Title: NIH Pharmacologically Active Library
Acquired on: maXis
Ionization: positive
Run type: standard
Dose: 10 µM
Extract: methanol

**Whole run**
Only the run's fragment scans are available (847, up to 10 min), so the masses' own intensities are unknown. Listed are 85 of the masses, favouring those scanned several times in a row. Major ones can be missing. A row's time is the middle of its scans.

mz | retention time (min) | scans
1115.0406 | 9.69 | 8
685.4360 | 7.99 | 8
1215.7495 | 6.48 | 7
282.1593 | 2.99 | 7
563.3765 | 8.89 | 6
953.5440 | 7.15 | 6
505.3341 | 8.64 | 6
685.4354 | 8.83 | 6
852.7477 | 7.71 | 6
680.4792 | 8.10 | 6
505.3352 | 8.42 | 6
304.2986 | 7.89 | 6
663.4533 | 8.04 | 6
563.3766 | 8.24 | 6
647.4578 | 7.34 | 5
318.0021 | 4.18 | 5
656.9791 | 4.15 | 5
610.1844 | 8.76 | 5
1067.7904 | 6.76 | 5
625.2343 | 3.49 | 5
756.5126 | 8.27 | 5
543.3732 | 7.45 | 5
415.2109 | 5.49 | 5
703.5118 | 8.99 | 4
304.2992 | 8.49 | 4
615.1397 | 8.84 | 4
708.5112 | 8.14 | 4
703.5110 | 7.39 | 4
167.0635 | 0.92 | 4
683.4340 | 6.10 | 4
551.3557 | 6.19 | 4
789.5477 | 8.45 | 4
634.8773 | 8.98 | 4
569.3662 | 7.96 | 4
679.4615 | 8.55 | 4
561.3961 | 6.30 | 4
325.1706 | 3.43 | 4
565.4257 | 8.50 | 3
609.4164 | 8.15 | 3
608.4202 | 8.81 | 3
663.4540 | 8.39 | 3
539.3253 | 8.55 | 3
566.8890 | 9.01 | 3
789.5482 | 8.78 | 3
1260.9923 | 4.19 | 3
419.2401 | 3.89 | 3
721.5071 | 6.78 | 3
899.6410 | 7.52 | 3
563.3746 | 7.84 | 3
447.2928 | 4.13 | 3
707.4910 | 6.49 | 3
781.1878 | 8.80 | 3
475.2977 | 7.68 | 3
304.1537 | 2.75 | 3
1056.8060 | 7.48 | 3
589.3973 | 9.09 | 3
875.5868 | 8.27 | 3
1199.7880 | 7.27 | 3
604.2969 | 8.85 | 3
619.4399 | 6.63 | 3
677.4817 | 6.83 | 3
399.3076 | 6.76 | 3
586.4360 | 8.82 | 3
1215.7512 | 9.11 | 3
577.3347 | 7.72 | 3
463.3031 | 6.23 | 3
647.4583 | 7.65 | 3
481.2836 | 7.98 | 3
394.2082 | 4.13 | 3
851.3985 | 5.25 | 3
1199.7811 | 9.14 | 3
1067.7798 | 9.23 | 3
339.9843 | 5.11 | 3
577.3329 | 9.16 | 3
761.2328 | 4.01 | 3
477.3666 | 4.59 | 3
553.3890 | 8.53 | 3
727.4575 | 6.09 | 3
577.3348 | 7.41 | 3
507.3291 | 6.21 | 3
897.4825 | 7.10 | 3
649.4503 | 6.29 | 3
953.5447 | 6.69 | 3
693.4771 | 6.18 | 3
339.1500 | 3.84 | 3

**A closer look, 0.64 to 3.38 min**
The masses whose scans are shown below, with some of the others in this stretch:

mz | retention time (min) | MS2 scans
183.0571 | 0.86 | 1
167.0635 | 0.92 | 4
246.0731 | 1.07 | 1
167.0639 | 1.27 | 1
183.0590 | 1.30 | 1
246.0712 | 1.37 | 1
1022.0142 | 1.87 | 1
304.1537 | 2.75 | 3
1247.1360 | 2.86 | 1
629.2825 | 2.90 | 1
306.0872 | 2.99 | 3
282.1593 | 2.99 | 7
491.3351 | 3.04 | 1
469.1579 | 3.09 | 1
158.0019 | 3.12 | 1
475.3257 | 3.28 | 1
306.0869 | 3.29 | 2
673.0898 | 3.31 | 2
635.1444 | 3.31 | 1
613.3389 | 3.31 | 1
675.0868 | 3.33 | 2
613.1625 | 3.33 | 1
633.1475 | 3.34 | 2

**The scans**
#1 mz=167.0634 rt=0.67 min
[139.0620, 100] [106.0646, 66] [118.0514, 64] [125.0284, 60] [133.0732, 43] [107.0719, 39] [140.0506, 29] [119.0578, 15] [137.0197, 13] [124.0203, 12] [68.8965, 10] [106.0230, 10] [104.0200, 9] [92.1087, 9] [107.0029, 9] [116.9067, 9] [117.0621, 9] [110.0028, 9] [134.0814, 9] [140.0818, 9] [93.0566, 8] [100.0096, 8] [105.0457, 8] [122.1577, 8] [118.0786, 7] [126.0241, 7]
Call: Tentative composition C8H11N2S+. This scan alone may not settle the call. (p = 0.58).
Assigned peaks:
- 140.0506: C7H10NS+ loss of HCN
- 124.0203: C6H6NS+ loss of C2H5N
- 106.0646: C7H8N+ loss of CH3NS
- 105.0457: C6H5N2+ loss of C2H6S
Ranked candidates for C8H10N2S [M+H]+:
- Ethionamide, CCc1cc(C(N)=S)ccn1: 47%
- other: 53%

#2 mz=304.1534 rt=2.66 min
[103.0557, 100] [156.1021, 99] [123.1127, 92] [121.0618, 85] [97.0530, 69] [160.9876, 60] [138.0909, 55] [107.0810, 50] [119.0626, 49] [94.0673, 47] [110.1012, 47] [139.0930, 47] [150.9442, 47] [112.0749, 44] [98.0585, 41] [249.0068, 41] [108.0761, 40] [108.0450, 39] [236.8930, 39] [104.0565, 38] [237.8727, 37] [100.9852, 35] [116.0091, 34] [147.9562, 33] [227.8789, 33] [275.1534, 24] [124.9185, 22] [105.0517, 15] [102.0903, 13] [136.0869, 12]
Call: C17H22NO4+; most likely C17H21NO4 as [M+H]+. No structure assigned. Much of the strong signal is not assigned to this ion.

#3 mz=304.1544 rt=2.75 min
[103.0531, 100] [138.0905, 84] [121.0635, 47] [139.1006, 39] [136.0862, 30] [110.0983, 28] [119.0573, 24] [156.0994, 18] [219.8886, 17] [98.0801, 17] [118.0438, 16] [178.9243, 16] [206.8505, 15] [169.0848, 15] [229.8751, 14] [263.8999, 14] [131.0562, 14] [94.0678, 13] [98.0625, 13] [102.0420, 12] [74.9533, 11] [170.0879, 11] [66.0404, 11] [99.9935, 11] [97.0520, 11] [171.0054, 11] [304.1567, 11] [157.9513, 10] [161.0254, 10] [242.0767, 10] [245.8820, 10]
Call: C17H22NO4+; most likely C17H21NO4 as [M+H]+. No structure assigned. (p = 0.90).
Assigned peaks:
- 304.1567: C17H22NO4+ precursor
- 169.0848: C9H13O3+
- 138.0905: C8H12NO+
- 121.0635: C8H9O+
- 103.0531: C8H7+
Ranked candidates for C17H21NO4 [M+H]+:
- CN1C2CC(OC(=O)C(O)Cc3ccccc3)CC1C1OC12: 19%
- CN1C2CC3OC3C1CC2OC(=O)C(CO)c1ccccc1: 5%
- O=CN1C2CCC1CC(OC(=O)C(CO)c1ccccc1)C2: 3%
- other: 73%

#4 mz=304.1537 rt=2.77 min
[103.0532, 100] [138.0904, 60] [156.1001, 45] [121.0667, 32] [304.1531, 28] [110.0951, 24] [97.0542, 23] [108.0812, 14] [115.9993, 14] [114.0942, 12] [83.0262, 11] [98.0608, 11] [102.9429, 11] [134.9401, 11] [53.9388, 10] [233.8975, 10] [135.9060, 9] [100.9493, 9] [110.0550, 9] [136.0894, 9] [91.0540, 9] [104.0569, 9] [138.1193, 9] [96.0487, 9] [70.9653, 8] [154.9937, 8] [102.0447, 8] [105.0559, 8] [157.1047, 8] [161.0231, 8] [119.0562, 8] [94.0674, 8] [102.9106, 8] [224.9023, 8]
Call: C17H22NO4+; most likely C17H21NO4 as [M+H]+. No structure assigned. (p = 0.95).
Assigned peaks:
- 304.1531: C17H22NO4+ precursor
- 161.0231: C9H5O3+
- 156.1001: C8H14NO2+
- 138.0904: C8H12NO+
- 115.9993: C3H2NO4+
- 110.0951: C7H12N+
- 108.0812: C7H10N+
- 103.0532: C8H7+
- 98.0608: C5H8NO+
- 91.0540: C7H7+
Ranked candidates for C17H21NO4 [M+H]+:
- CN1C2CC(OC(=O)C(O)Cc3ccccc3)CC1C1OC12: 17%
- CN1C2CC3OC3C1CC2OC(=O)C(CO)c1ccccc1: 8%
- O=CN1C2CCC1CC(OC(=O)C(CO)c1ccccc1)C2: 4%
- other: 71%

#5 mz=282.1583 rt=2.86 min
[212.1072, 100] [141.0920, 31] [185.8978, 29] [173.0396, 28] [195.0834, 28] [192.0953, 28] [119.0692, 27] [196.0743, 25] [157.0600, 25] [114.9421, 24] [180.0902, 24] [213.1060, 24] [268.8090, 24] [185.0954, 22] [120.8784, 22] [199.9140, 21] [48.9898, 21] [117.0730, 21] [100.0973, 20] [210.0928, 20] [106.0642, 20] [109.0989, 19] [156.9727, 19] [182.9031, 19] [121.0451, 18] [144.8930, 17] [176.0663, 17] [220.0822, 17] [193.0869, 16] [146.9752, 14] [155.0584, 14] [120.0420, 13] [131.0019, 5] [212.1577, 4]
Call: Tentative composition C17H20N3O+. This scan alone may not settle the call. Much of the strong signal is not assigned to this ion.

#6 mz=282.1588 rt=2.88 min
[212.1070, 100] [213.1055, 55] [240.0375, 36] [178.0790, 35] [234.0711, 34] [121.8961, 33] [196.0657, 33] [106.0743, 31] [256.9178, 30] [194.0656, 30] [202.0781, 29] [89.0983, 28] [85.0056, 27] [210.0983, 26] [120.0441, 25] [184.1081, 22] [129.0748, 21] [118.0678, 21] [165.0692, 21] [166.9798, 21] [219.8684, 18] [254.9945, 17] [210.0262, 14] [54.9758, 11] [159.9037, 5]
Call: Tentatively Phentolamine, Cc1ccc(N(CC2=NCCN2)c2cccc(O)c2)cc1 (C17H19N3O, [M+H]+). Much of the strong signal is not assigned to this ion.

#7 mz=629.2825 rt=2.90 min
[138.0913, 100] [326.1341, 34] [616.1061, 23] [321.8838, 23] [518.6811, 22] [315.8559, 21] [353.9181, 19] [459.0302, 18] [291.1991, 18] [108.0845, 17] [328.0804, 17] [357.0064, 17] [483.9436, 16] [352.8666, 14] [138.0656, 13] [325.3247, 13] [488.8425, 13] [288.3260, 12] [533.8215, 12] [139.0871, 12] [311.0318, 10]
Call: Tentative composition C34H42N2NaO8+. This ion alone may not settle the call. Much of the strong signal is not assigned to this ion.

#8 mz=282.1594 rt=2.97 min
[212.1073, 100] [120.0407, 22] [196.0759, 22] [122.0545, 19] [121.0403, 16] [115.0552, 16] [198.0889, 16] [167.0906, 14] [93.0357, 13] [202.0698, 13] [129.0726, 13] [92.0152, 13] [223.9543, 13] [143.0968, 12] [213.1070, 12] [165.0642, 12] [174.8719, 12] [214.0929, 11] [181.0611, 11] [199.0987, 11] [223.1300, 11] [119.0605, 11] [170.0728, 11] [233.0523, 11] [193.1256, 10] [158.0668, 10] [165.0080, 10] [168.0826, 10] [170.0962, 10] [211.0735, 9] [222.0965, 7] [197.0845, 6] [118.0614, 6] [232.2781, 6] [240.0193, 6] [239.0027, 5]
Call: Tentatively Phentolamine, Cc1ccc(N(CC2=NCCN2)c2cccc(O)c2)cc1 (C17H19N3O, [M+H]+). (p = 0.57).
Assigned peaks:
- 212.1073: C14H14NO+ loss of C3H6N2
- 198.0889: C13H12NO+ loss of C4H8N2
- 196.0759: C13H10NO+ loss of C4H10N2
- 170.0962: C12H12N+
- 121.0403: C6H5N2O+
- 119.0605: C7H7N2+
- 115.0552: C9H7+
Ranked candidates for C17H19N3O [M+H]+:
- Phentolamine, Cc1ccc(N(CC2=NCCN2)c2cccc(O)c2)cc1: 57%
- Cc1ccc(N(CC2=NCCN2)c2ccc(O)cc2)cc1: 14%
- Cc1cccc(N(CC2=NCCN2)c2cccc(O)c2)c1: 3%
- other: 26%

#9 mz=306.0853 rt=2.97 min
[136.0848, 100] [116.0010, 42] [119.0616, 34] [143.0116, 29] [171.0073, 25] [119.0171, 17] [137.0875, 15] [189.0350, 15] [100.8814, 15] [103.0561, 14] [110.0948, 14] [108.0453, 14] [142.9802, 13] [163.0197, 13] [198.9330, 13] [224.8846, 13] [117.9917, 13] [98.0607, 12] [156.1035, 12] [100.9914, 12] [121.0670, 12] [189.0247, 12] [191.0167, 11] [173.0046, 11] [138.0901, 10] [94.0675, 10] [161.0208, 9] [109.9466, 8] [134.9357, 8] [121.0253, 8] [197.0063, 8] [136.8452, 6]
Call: [M+H]+ of C12H12ClN7O: N=C(NC(=O)c1nc(Cl)c(N)nc1N)Nc1ccccc1. (p = 0.96). Likely class: Diazines.
Assigned peaks:
- 171.0073: C5H4ClN4O+ from *C(=O)c1nc(Cl)c(N)nc1N
- 143.0116: C4H4ClN4+ from *c1nc(Cl)c(N)nc1N
- 136.0848: C7H10N3+ from *NC(=N)Nc1ccccc1
- 116.0010: C3H3ClN3+
- 108.0453: C6H6NO+
- 100.9914: C3H2ClN2+
- 98.0607: C5H8NO+
Ranked candidates for C12H12ClN7O [M+H]+:
- N=C(NC(=O)c1nc(Cl)c(N)nc1N)Nc1ccccc1: 96%
- other: 4%

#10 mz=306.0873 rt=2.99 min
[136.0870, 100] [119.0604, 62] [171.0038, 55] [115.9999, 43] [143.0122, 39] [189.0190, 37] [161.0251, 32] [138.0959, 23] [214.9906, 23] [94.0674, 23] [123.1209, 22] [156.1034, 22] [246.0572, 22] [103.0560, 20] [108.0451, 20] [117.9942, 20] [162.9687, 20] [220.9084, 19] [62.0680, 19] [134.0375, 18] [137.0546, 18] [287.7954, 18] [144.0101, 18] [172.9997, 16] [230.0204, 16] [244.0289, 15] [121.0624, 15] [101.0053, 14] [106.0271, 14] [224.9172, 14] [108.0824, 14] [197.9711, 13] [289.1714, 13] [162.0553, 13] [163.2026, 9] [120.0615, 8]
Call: [M+H]+ of C12H12ClN7O, probably N=C(NC(=O)c1nc(Cl)c(N)nc1N)Nc1ccccc1. (p = 0.74). Likely class: Diazines.
Assigned peaks:
- 230.0204: C10H5ClN5+ loss of C2H8N2O
- 143.0122: C4H4ClN4+ from *c1nc(Cl)c(N)nc1N
- 136.0870: C7H10N3+ from *NC(=N)Nc1ccccc1
- 134.0375: C5H9ClNO+
- 115.9999: C3H3ClN3+
- 108.0451: C6H6NO+
Ranked candidates for C12H12ClN7O [M+H]+:
- N=C(NC(=O)c1nc(Cl)c(N)nc1N)Nc1ccccc1: 74%
- other: 26%

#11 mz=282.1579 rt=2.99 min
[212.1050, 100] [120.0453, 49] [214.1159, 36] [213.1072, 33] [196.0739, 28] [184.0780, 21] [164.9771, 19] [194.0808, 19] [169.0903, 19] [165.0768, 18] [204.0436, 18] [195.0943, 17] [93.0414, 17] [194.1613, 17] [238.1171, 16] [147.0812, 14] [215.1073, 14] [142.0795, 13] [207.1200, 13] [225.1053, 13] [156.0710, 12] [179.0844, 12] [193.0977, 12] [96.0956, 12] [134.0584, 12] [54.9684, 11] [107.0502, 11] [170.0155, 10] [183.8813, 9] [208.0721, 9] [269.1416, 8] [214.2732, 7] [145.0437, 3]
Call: Tentatively Phentolamine, Cc1ccc(N(CC2=NCCN2)c2cccc(O)c2)cc1 (C17H19N3O, [M+H]+). Much of the strong signal is not assigned to this ion.

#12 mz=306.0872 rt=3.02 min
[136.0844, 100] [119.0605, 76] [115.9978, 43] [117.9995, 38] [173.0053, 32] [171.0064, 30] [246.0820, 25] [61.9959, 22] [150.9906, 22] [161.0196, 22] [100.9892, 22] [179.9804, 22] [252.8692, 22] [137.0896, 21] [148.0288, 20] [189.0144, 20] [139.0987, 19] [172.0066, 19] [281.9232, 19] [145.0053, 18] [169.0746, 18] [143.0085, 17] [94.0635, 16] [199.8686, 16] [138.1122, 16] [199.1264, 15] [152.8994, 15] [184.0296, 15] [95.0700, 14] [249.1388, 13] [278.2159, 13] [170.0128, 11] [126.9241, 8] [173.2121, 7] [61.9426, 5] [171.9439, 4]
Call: [M+H]+ of C12H12ClN7O: N=C(NC(=O)c1nc(Cl)c(N)nc1N)Nc1ccccc1. Much of the strong signal is not assigned to this ion.

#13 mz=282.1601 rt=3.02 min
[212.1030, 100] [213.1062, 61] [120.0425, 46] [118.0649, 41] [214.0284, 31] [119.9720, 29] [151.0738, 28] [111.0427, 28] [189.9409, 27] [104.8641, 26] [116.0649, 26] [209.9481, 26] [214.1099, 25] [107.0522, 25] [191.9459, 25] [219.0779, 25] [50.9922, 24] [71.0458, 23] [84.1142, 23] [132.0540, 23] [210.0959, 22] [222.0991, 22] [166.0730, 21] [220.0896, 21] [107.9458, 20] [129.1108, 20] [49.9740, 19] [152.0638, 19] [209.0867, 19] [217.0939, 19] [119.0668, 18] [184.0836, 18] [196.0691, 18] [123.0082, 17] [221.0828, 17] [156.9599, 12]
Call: Tentative composition C17H20N3O+. Much of the strong signal is not assigned to this ion.

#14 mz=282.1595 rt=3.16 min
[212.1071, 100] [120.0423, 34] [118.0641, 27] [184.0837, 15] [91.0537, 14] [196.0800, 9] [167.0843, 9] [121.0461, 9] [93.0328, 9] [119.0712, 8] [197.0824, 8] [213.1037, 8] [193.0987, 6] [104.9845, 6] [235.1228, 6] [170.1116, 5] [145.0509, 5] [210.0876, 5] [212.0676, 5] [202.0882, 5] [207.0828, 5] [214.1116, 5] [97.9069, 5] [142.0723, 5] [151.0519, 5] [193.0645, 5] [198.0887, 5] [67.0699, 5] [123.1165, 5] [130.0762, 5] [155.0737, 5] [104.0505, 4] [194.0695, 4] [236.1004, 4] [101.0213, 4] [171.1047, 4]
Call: Tentatively Phentolamine, Cc1ccc(N(CC2=NCCN2)c2cccc(O)c2)cc1 (C17H19N3O, [M+H]+). (p = 0.61). Likely class: Organonitrogen compounds.
Assigned peaks:
- 235.1228: C16H15N2+ loss of CH5NO
- 213.1037: C13H13N2O+ loss of C4H7N
- 212.1071: C14H14NO+ loss of C3H6N2
- 198.0887: C13H12NO+ loss of C4H8N2
- 194.0695: C12H8N3+ loss of C5H12O
- 193.0987: C15H13+ loss of C2H7N3O
- 193.0645: C14H9O+ loss of C3H11N3
- 167.0843: C13H11+
- 151.0519: C12H7+
- 123.1165: C9H15+
- 120.0423: C7H6NO+
- 118.0641: C8H8N+
- 104.0505: C7H6N+
- 93.0328: C6H5O+
- 91.0537: C7H7+
Ranked candidates for C17H19N3O [M+H]+:
- Phentolamine, Cc1ccc(N(CC2=NCCN2)c2cccc(O)c2)cc1: 61%
- Cc1ccc(N(CC2=NCCN2)c2ccc(O)cc2)cc1: 6%
- Cc1cccc(N(CC2=NCCN2)c2cccc(O)c2)c1: 4%
- other: 29%

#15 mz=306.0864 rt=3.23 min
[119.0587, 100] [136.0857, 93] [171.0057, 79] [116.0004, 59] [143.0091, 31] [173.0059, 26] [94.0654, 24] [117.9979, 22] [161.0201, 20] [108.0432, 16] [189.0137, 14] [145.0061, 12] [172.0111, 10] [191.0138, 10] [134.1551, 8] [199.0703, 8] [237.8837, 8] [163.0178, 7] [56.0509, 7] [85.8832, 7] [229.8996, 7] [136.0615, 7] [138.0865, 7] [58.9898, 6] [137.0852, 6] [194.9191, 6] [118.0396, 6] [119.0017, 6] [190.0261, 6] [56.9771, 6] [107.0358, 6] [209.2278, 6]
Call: C12H13ClN7O+; most likely C12H12ClN7O as [M+H]+. No structure assigned. (p = 0.85).
Assigned peaks:
- 199.0703: C9H7N6+
- 171.0057: C5H4ClN4O+
- 136.0857: C7H10N3+
- 119.0587: C7H7N2+
- 116.0004: C3H3ClN3+
- 108.0432: C6H6NO+
- 94.0654: C6H8N+
- 56.0509: C3H6N+
Ranked candidates for C12H12ClN7O [M+H]+:
- N=C(NC(=O)c1nc(Cl)c(N)nc1N)Nc1ccccc1: 19%
- other: 81%

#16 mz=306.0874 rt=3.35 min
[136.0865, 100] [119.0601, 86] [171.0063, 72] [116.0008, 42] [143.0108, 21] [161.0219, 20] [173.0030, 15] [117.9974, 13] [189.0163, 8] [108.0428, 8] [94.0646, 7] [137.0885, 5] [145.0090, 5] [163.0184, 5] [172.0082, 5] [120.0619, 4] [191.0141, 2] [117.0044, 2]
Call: C12H13ClN7O+; most likely C12H12ClN7O as [M+H]+. No structure assigned. (p = 0.87).
Assigned peaks:
- 171.0063: C5H4ClN4O+
- 143.0108: C4H4ClN4+
- 136.0865: C7H10N3+
- 116.0008: C3H3ClN3+
- 94.0646: C6H8N+
Ranked candidates for C12H12ClN7O [M+H]+:
- N=C(NC(=O)c1nc(Cl)c(N)nc1N)Nc1ccccc1: 20%
- other: 80%

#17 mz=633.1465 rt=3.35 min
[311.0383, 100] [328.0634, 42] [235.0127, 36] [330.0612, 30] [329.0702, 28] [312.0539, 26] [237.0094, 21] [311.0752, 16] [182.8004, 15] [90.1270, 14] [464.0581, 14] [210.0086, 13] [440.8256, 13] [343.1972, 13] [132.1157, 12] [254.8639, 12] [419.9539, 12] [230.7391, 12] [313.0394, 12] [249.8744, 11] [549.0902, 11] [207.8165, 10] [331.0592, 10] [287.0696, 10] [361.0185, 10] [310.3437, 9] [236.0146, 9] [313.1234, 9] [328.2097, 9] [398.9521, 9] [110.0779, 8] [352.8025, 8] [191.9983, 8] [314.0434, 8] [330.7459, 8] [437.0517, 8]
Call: Appears at about the same time as scan 15, and together they fit one molecule, C12H12ClN7O, as [M+H]+ there and [2M+Na]+ here. From this scan alone: Tentative composition C27H30NaO16+. This scan alone may not settle the call. (p = 0.75).
Assigned peaks:
- 549.0902: C24H21O15+
Ranked candidates for C27H30O16 [M+Na]+:
- RUTIN, CC1OC(OCC2OC(Oc3c(-c4ccc(O)c(O)c4)oc4cc(O)cc(O)c4c3=O)C(O)C(O)C2O)C(O)C(O)C1O: 4%
- CC1OC(OC2C(O)C(CO)OC(Oc3cc(O)c4c(=O)c(O)c(-c5ccc(O)c(O)c5)oc4c3)C2O)C(O)C(O)C1O: 4%
- CC1OC(OC2C(Oc3c(O)cc4oc(-c5ccc(O)cc5)c(O)c(=O)c4c3O)OC(CO)C(O)C2O)C(O)C(O)C1O: 3%
- other: 89%

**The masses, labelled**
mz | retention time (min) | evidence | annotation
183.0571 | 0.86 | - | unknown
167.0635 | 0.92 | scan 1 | tentatively C8H11N2S+
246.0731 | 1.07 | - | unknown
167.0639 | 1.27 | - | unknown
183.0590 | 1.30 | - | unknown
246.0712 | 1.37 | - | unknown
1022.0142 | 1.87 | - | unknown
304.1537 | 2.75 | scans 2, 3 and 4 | probably C17H21NO4 [M+H]+ (the spectrum may be mixed)
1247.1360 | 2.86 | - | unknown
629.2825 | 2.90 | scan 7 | tentatively C34H42N2NaO8+ (the spectrum may be mixed)
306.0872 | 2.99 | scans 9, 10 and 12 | N=C(NC(=O)c1nc(Cl)c(N)nc1N)Nc1ccccc1, C12H12ClN7O [M+H]+
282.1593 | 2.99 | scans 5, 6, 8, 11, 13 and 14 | tentatively Phentolamine, C17H19N3O [M+H]+ (the spectrum may be mixed)
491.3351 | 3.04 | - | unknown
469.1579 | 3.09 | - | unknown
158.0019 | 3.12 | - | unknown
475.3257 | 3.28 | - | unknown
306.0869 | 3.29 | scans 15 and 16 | probably C12H12ClN7O [M+H]+
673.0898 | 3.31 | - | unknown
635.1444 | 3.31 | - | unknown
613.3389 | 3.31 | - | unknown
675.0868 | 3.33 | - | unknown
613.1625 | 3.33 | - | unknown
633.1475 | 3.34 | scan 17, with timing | tentatively C27H30NaO16+, though it may just be [2M+Na]+ of the molecule that gives 306.0869 (C12H12ClN7O)